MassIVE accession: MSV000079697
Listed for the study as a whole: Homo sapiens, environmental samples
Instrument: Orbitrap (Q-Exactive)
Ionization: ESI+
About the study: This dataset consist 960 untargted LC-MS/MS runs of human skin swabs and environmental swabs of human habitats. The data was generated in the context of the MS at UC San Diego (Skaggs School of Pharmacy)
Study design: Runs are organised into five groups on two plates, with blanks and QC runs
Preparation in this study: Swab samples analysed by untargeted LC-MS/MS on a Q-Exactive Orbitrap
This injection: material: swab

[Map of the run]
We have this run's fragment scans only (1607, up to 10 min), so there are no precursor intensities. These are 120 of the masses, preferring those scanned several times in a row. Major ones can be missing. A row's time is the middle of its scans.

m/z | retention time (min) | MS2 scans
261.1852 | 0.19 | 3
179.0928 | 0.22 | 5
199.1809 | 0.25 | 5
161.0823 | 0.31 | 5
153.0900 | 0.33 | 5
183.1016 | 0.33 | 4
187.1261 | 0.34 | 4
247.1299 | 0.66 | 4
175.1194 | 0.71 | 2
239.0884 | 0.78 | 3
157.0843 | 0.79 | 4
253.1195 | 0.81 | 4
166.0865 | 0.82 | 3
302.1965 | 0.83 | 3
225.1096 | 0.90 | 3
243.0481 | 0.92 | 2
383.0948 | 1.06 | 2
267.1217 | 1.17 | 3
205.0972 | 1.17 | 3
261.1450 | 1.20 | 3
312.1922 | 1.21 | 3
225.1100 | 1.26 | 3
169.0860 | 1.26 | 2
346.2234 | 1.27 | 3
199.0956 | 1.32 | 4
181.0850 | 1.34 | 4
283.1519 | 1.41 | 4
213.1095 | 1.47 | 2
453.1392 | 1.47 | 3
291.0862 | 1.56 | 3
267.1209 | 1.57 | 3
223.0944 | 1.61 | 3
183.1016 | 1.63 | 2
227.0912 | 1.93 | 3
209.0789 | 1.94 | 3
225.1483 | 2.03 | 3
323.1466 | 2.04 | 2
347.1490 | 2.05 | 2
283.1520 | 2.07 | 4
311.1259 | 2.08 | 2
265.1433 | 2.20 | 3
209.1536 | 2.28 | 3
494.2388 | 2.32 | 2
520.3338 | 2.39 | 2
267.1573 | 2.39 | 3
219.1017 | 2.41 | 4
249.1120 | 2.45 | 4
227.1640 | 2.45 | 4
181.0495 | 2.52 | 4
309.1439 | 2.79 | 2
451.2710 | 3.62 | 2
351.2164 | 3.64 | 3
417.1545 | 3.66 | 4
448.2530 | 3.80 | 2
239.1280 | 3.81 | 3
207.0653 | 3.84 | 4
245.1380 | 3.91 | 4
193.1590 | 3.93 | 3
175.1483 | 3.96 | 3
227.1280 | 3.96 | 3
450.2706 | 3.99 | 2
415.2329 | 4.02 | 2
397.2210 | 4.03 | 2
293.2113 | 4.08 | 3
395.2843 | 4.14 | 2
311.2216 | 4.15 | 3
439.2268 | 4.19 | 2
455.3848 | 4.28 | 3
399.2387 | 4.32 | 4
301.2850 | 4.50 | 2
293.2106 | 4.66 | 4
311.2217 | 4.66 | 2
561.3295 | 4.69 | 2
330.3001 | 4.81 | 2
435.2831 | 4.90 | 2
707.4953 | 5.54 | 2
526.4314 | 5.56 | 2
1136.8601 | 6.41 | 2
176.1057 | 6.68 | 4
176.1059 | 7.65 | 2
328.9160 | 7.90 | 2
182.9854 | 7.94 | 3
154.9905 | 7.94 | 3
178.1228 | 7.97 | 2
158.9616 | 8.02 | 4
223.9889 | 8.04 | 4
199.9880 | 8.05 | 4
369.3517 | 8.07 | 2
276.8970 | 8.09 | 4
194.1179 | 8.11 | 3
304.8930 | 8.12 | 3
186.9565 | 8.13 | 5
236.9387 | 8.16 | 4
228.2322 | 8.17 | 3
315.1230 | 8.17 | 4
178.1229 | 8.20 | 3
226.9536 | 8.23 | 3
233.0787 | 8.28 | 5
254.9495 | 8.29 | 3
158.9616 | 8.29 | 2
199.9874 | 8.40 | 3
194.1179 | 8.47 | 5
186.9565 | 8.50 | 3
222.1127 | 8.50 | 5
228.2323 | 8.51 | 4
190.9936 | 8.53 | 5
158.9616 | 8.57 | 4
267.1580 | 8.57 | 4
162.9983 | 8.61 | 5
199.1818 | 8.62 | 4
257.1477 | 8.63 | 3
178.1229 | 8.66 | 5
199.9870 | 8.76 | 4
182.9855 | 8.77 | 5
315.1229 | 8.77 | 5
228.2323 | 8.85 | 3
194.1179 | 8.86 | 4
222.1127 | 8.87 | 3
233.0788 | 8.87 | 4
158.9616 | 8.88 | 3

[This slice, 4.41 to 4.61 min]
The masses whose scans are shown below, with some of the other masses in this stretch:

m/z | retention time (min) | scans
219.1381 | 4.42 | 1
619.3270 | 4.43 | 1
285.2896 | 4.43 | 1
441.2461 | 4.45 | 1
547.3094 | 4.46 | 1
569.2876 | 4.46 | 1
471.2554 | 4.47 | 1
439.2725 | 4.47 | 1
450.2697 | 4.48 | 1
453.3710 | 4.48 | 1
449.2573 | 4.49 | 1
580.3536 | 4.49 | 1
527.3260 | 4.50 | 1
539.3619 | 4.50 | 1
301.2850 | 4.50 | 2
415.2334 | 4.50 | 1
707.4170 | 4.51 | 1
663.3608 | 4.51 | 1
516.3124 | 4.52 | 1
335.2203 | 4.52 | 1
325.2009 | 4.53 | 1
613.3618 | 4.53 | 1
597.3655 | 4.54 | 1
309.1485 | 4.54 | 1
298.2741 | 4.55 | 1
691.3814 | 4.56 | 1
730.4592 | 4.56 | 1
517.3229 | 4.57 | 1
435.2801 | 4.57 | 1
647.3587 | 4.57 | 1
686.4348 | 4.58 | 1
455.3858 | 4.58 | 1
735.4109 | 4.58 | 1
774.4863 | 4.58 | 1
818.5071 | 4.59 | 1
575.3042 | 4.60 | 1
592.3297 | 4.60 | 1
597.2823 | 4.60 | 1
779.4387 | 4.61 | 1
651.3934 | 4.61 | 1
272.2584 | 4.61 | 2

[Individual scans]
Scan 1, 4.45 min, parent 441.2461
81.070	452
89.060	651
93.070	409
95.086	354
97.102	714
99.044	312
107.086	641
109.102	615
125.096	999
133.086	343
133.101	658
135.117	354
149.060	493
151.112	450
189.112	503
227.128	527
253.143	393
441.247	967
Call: Small ions: 135.117 C10H15+, 133.101 C10H13+, 133.086 C6H13O3+, 125.096 C8H13O+, 109.102 C8H13+, 107.086 C8H11+, 99.044 C5H7O2+, 97.102 C7H13+, 95.086 C7H11+, 93.070 C7H9+, 89.060 C4H9O2+, 81.070 C6H9+. Commonly read as 133.086 (polyethylene glycol unit), 89.060 (polyethylene glycol unit), though other structures fit. Ranked ion formulas (unconfirmed): C23H37O8+, score 0.40. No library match.

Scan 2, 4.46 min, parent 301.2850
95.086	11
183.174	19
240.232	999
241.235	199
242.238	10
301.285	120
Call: Likely lauramidopropyl dimethylamine oxide, CCCCCCCCCCCC(=O)NCCC[N+](C)(C)[O-] or a close isomer (C17H36N2O2, [M+H]+). Estimated probability 0.76. Class: Fatty Acyls.
Peak formulas, by exact mass:
- 301.285 C17H37N2O2+ (precursor)
- 240.232 C15H30NO+ (C2H7NO lost)

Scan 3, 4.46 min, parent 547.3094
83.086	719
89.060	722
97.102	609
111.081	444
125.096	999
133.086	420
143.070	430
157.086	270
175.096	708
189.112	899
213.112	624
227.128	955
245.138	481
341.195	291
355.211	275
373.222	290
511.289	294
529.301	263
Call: Ion formula probably C27H47O11+.
Peak formulas, by exact mass:
- 529.301 C27H45O10+ (H2O lost)
- 511.289 C27H43O9+ (2 H2O lost)
- 373.222 C19H33O7+ (C8H14O4 lost)
- 355.211 C19H31O6+ (C8H16O5 lost)
- 341.195 C18H29O6+
- 245.138 C12H21O5+
- 227.128 C12H19O4+
- 213.112 C11H17O4+
- 189.112 C9H17O4+
- 175.096 C8H15O4+
- 157.086 C8H13O3+
- 143.070 C7H11O3+
- 133.086 C6H13O3+
- 125.096 C8H13O+
- 111.081 C7H11O+
- 97.102 C7H13+
- 89.060 C4H9O2+
- 83.086 C6H11+

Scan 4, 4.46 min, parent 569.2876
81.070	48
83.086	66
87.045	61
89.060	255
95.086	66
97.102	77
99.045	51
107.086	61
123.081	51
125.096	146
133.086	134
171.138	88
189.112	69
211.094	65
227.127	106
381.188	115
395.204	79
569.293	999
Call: Small ions: 133.086 C6H13O3+, 125.096 C8H13O+, 123.081 C8H11O+, 107.086 C8H11+, 99.045 C5H7O2+, 97.102 C7H13+, 95.086 C7H11+, 89.060 C4H9O2+, 87.045 C4H7O2+, 83.086 C6H11+, 81.070 C6H9+. Commonly read as 133.086 (polyethylene glycol unit), 89.060 (polyethylene glycol unit), though other structures fit. Formula: undetermined. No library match.

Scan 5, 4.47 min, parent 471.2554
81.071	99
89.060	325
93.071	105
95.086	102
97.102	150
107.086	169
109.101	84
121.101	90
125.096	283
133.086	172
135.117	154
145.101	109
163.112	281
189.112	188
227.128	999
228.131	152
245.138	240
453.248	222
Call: C24H39O9+; most likely C24H38O9 as [M+H]+. No structure assigned. Estimated probability 0.82.
Peak formulas, by exact mass:
- 453.248 C24H37O8+ (H2O lost)
- 245.138 C12H21O5+
- 227.128 C12H19O4+
- 189.112 C9H17O4+
- 163.112 C11H15O+
- 145.101 C11H13+
- 135.117 C10H15+
- 133.086 C6H13O3+
- 125.096 C8H13O+
- 121.101 C9H13+
- 109.101 C8H13+
- 107.086 C8H11+
- 97.102 C7H13+
- 95.086 C7H11+
- 89.060 C4H9O2+
- 81.071 C6H9+

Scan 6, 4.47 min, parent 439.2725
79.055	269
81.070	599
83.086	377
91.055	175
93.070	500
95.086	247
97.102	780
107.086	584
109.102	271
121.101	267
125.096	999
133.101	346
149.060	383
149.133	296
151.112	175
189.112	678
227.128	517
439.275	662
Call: Ranked ion formulas (unconfirmed): C21H43O7S+, score 0.79. Top candidate: [M+H]+ of C21H42O7S. Under C21H43O7S+: fragment formulas: 227.128 C12H19O4+, 189.112 C9H17O4+, 151.112 C10H15O+, 149.133 C11H17+, 149.060 C9H9O2+, 133.101 C10H13+, 125.096 C8H13O+, 121.101 C9H13+, 109.102 C8H13+, 107.086 C8H11+, 97.102 C7H13+, 95.086 C7H11+, 93.070 C7H9+, 91.055 C7H7+, 83.086 C6H11+, 81.070 C6H9+, 79.055 C6H7+. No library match.

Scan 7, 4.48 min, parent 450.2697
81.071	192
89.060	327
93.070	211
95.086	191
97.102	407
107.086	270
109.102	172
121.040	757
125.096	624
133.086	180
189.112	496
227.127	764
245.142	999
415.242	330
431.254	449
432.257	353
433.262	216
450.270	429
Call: Ion formula probably C21H40NO9+. Estimated probability 0.77.
Peak formulas, by exact mass:
- 450.270 C21H40NO9+ (precursor)
- 245.142 C15H19NO2+•
- 227.127 C12H19O4+
- 189.112 C9H17O4+
- 133.086 C6H13O3+
- 125.096 C8H13O+
- 109.102 C8H13+
- 107.086 C8H11+
- 97.102 C7H13+
- 95.086 C7H11+
- 93.070 C7H9+
- 89.060 C4H9O2+

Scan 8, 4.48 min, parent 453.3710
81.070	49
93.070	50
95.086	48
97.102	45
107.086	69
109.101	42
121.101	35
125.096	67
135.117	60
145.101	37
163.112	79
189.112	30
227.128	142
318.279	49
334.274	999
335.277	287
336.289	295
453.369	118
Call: Small ions: 135.117 C10H15+, 125.096 C8H13O+, 107.086 C8H11+. Formula: undetermined. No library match.

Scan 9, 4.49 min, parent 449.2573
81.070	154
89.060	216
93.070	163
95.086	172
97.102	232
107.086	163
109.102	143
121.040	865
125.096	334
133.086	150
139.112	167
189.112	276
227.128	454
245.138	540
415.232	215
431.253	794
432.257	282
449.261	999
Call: Small ions: 139.112 C9H15O+, 133.086 C6H13O3+, 125.096 C8H13O+, 109.102 C8H13+, 107.086 C8H11+, 97.102 C7H13+, 95.086 C7H11+, 93.070 C7H9+, 89.060 C4H9O2+, 81.070 C6H9+. Commonly read as 133.086 (polyethylene glycol unit), 89.060 (polyethylene glycol unit), though other structures fit. Formula: undetermined. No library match.

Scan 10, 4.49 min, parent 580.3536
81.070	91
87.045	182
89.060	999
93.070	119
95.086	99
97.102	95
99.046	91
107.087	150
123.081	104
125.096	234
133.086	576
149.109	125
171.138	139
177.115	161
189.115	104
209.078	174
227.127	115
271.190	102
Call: Small ions: 133.086 C6H13O3+, 125.096 C8H13O+, 123.081 C8H11O+, 97.102 C7H13+, 95.086 C7H11+, 93.070 C7H9+, 89.060 C4H9O2+, 87.045 C4H7O2+, 81.070 C6H9+. Commonly read as 133.086 (polyethylene glycol unit), 89.060 (polyethylene glycol unit), though other structures fit. Formula: undetermined. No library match.

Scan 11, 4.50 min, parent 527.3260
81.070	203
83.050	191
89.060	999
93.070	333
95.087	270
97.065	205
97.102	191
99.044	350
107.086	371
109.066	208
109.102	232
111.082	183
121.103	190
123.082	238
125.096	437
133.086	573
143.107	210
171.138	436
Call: Small ions: 143.107 C8H15O2+, 133.086 C6H13O3+, 125.096 C8H13O+, 109.102 C8H13+, 107.086 C8H11+, 99.044 C5H7O2+, 97.102 C7H13+, 97.065 C6H9O+, 93.070 C7H9+, 89.060 C4H9O2+, 83.050 C5H7O+, 81.070 C6H9+. Commonly read as 133.086 (polyethylene glycol unit), 89.060 (polyethylene glycol unit), though other structures fit. Formula: undetermined. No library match.

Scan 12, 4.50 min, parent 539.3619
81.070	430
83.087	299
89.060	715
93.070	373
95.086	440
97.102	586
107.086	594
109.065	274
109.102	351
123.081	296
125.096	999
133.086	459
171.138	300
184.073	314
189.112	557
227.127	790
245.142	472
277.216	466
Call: Small ions: 133.086 C6H13O3+, 125.096 C8H13O+, 123.081 C8H11O+, 109.102 C8H13+, 109.065 C7H9O+, 107.086 C8H11+, 97.102 C7H13+, 95.086 C7H11+, 93.070 C7H9+, 89.060 C4H9O2+, 81.070 C6H9+. Commonly read as 133.086 (polyethylene glycol unit), 89.060 (polyethylene glycol unit), though other structures fit. Formula: undetermined. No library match.

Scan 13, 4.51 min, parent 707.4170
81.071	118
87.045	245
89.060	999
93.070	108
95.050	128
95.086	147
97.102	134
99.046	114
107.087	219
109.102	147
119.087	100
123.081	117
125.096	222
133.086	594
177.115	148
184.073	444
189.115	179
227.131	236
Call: Small ions: 133.086 C6H13O3+, 125.096 C8H13O+, 123.081 C8H11O+, 109.102 C8H13+, 97.102 C7H13+, 95.086 C7H11+, 95.050 C6H7O+, 93.070 C7H9+, 89.060 C4H9O2+, 87.045 C4H7O2+. Commonly read as 133.086 (polyethylene glycol unit), 89.060 (polyethylene glycol unit), though other structures fit. Formula: undetermined. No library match.

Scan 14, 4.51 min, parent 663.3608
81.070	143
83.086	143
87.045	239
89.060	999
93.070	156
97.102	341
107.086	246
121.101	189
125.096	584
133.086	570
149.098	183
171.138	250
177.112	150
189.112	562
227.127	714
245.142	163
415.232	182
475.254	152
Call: Ion formula probably C32H55O14+. This scan alone may not settle the call. Estimated probability 0.79.
Peak formulas, by exact mass:
- 475.254 C23H39O10+ (C9H16O4 lost)
- 415.232 C21H35O8+
- 227.127 C12H19O4+
- 189.112 C9H17O4+
- 177.112 C8H17O4+
- 171.138 C10H19O2+
- 133.086 C6H13O3+
- 125.096 C8H13O+
- 121.101 C9H13+
- 107.086 C8H11+
- 97.102 C7H13+
- 93.070 C7H9+
- 89.060 C4H9O2+
- 87.045 C4H7O2+
- 83.086 C6H11+
- 81.070 C6H9+

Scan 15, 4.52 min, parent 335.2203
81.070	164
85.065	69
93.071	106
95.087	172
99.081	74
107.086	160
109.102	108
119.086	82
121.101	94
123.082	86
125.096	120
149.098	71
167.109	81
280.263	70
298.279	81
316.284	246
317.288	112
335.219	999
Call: Small ions: 125.096 C8H13O+, 121.101 C9H13+, 119.086 C9H11+, 109.102 C8H13+, 107.086 C8H11+, 99.081 C6H11O+, 85.065 C5H9O+, 81.070 C6H9+. Formula: undetermined. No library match.

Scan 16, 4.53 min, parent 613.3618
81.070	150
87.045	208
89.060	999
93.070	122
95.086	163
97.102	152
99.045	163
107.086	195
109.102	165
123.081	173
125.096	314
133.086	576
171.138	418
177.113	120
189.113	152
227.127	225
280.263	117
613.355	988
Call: Small ions: 133.086 C6H13O3+, 125.096 C8H13O+, 123.081 C8H11O+, 109.102 C8H13+, 107.086 C8H11+, 99.045 C5H7O2+, 97.102 C7H13+, 95.086 C7H11+, 93.070 C7H9+, 89.060 C4H9O2+, 87.045 C4H7O2+, 81.070 C6H9+. Commonly read as 133.086 (polyethylene glycol unit), 89.060 (polyethylene glycol unit), though other structures fit. Formula: undetermined. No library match.

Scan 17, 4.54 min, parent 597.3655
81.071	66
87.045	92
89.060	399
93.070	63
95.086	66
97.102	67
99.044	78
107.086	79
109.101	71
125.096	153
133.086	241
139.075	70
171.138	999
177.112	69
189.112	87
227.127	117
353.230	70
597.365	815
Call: Small ions: 133.086 C6H13O3+, 125.096 C8H13O+, 109.101 C8H13+, 107.086 C8H11+, 99.044 C5H7O2+, 97.102 C7H13+, 95.086 C7H11+, 93.070 C7H9+, 89.060 C4H9O2+, 87.045 C4H7O2+, 81.071 C6H9+. Commonly read as 133.086 (polyethylene glycol unit), 89.060 (polyethylene glycol unit), though other structures fit. Ranked ion formulas (unconfirmed): C32H53O10+, score 0.48. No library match.

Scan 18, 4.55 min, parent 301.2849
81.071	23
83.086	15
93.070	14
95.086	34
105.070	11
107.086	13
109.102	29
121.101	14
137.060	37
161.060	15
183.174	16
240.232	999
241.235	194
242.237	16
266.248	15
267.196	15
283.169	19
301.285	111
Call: Likely lauramidopropyl dimethylamine oxide, CCCCCCCCCCCC(=O)NCCC[N+](C)(C)[O-] or a close isomer (C17H36N2O2, [M+H]+). Estimated probability 0.75. Class: Fatty Acyls.
Peak formulas, by exact mass:
- 301.285 C17H37N2O2+ (precursor)
- 240.232 C15H30NO+ (C2H7NO lost)

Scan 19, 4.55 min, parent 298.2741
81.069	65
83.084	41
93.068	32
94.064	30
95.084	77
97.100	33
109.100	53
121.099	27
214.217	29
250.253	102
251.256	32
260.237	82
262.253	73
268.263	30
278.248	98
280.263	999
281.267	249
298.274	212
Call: Composition C18H36NO2+; not identified further. This scan alone may not settle the call. Estimated probability 0.97.
Peak formulas, by exact mass:
- 298.274 C18H36NO2+ (precursor)
- 280.263 C18H34NO+ (H2O lost)
- 262.253 C18H32N+ (2 H2O lost)
- 250.253 C17H32N+ (CH4O2 lost)

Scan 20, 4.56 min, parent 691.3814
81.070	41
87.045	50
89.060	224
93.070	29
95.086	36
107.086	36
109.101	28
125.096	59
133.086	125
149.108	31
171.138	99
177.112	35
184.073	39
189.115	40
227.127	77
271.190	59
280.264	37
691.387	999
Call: Small ions: 133.086 C6H13O3+, 125.096 C8H13O+, 109.101 C8H13+, 107.086 C8H11+, 95.086 C7H11+, 93.070 C7H9+, 89.060 C4H9O2+, 87.045 C4H7O2+, 81.070 C6H9+. Commonly read as 133.086 (polyethylene glycol unit), 89.060 (polyethylene glycol unit), though other structures fit. Formula: undetermined. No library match.

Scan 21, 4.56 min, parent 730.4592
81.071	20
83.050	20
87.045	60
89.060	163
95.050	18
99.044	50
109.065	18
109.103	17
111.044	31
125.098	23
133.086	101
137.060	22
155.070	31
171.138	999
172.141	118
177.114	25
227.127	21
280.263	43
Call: C34H68NO15+; most likely C34H64O15 as [M+NH4]+. No structure assigned. Estimated probability 0.89.
Peak formulas, by exact mass:
- 280.263 C18H34NO+
- 171.138 C10H19O2+
- 133.086 C6H13O3+
- 99.044 C5H7O2+
- 89.060 C4H9O2+
- 87.045 C4H7O2+
Candidates for C34H64O15 [M+NH4]+, with the chance of each:
- CCCCCCCC(=O)OCCOCCOCCOCCOCCOCCOCCOCCOCCOCCOC(=O)CCCCC(=O)O (0.46)
- CCCCC(CC)C(=O)OCCOCCOCCOCCOCCOCCOCCOCCOCCOCCOC(=O)CCCCC(=O)O (0.08)
- none of these (0.46)

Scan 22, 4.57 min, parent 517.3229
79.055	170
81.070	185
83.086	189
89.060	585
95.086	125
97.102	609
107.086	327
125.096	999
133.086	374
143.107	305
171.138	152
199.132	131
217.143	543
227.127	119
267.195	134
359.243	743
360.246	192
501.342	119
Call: Small ions: 143.107 C8H15O2+, 133.086 C6H13O3+, 125.096 C8H13O+, 107.086 C8H11+, 97.102 C7H13+, 95.086 C7H11+, 89.060 C4H9O2+, 83.086 C6H11+, 81.070 C6H9+, 79.055 C6H7+. Commonly read as 133.086 (polyethylene glycol unit), 89.060 (polyethylene glycol unit), though other structures fit. Formula: undetermined. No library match.

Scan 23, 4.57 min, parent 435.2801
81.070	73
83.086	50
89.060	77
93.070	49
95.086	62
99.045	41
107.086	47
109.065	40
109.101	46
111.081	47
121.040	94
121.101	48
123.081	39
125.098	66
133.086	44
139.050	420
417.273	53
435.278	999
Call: Small ions: 139.050 C6H7N2O2+, 133.086 C6H13O3+, 123.081 C8H11O+, 121.101 C9H13+, 111.081 C7H11O+, 109.101 C8H13+, 109.065 C7H9O+, 107.086 C8H11+, 99.045 C5H7O2+, 95.086 C7H11+, 93.070 C7H9+, 89.060 C4H9O2+, 83.086 C6H11+, 81.070 C6H9+. Commonly read as 89.060 (polyethylene glycol unit), though other structures fit. Formula: undetermined. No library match.

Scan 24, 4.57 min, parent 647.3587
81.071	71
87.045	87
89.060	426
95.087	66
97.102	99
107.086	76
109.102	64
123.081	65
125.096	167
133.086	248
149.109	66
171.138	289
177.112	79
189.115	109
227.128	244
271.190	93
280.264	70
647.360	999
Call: Small ions: 133.086 C6H13O3+, 125.096 C8H13O+, 123.081 C8H11O+, 109.102 C8H13+, 107.086 C8H11+, 97.102 C7H13+, 89.060 C4H9O2+, 87.045 C4H7O2+. Commonly read as 133.086 (polyethylene glycol unit), 89.060 (polyethylene glycol unit), though other structures fit. Formula: undetermined. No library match.

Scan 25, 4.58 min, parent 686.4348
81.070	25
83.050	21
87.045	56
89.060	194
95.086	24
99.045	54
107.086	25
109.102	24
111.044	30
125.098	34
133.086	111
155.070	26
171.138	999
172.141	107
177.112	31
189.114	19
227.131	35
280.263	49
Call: C32H64NO14+; most likely C32H60O14 as [M+NH4]+. No structure assigned. Estimated probability 0.88.
Peak formulas, by exact mass:
- 280.263 C18H34NO+
- 171.138 C10H19O2+
- 133.086 C6H13O3+
- 99.045 C5H7O2+
- 89.060 C4H9O2+
- 87.045 C4H7O2+
Candidates for C32H60O14 [M+NH4]+, with the chance of each:
- CCCCCCCC(=O)OCCOCCOCCOCCOCCOCCOCCOCCOCCOC(=O)CCCCC(=O)O (0.12)
- CCCCC(CC)C(=O)OCCOCCOCCOCCOCCOCCOCCOCCOCCOC(=O)CCCCC(=O)O (0.04)
- none of these (0.84)

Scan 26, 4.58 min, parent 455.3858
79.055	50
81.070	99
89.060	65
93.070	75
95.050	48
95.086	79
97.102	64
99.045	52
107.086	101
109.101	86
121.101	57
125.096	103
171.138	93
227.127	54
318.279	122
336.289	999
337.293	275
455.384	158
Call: Small ions: 125.096 C8H13O+, 121.101 C9H13+, 109.101 C8H13+, 107.086 C8H11+, 99.045 C5H7O2+, 97.102 C7H13+, 95.086 C7H11+, 93.070 C7H9+, 89.060 C4H9O2+, 81.070 C6H9+, 79.055 C6H7+. Ranked ion formulas (unconfirmed): C26H51N2O4+, score 0.14. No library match.

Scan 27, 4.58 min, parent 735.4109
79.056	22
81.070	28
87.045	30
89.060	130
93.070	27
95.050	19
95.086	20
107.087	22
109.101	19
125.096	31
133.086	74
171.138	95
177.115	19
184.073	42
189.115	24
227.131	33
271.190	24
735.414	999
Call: Small ions: 133.086 C6H13O3+, 125.096 C8H13O+, 109.101 C8H13+, 95.086 C7H11+, 95.050 C6H7O+, 93.070 C7H9+, 89.060 C4H9O2+, 81.070 C6H9+. Commonly read as 133.086 (polyethylene glycol unit), 89.060 (polyethylene glycol unit), though other structures fit. Formula: undetermined. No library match.

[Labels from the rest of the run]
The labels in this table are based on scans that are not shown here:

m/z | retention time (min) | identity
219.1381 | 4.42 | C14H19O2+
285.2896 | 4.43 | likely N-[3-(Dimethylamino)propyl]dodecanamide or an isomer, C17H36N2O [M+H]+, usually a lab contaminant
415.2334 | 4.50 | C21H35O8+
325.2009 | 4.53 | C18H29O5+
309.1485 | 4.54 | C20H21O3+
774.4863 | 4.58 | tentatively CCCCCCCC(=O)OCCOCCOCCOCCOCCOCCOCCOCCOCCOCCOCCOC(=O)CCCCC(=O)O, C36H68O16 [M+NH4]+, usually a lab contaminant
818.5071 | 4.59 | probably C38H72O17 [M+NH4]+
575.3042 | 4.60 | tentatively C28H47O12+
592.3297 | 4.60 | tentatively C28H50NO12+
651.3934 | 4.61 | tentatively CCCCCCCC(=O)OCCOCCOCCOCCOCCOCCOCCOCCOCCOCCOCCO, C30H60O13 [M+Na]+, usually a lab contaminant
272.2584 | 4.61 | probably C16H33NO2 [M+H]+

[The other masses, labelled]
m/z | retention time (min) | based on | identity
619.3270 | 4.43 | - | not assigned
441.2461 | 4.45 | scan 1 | not assigned
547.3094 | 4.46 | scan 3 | tentatively C27H47O11+
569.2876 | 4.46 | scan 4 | not assigned
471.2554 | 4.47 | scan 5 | probably C24H38O9 [M+H]+
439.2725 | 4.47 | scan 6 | not assigned
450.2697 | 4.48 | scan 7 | tentatively C21H40NO9+
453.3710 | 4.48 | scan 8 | not assigned
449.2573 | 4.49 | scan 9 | not assigned
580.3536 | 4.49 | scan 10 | not assigned
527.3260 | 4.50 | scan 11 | not assigned
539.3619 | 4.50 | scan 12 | not assigned
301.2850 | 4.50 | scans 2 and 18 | likely lauramidopropyl dimethylamine oxide or an isomer, C17H36N2O2 [M+H]+, usually a lab contaminant
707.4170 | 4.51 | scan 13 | not assigned
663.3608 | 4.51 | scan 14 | tentatively C32H55O14+
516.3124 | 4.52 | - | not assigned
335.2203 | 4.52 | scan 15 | not assigned
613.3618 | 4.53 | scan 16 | not assigned
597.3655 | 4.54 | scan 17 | not assigned
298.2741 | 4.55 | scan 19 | probably C18H36NO2+
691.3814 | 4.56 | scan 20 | not assigned
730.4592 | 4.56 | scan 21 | probably C34H64O15 [M+NH4]+
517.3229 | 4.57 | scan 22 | not assigned
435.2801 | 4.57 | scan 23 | not assigned
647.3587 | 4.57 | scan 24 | not assigned
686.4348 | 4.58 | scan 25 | probably C32H60O14 [M+NH4]+
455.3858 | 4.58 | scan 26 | not assigned
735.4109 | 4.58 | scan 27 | not assigned
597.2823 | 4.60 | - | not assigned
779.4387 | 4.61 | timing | probably [M+Na]+ of the molecule that gives 774.4863 (C36H68O16), usually a lab contaminant

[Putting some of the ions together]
- At 4.58 min, 2 masses probably come from one molecule, tentatively CCCCCCCC(=O)OCCOCCOCCOCCOCCOCCOCCOCCOCCOCCOCCOC(=O)CCCCC(=O)O (C36H68O16), usually a lab contaminant: 774.4863 [M+NH4]+ and 779.4387 [M+Na]+.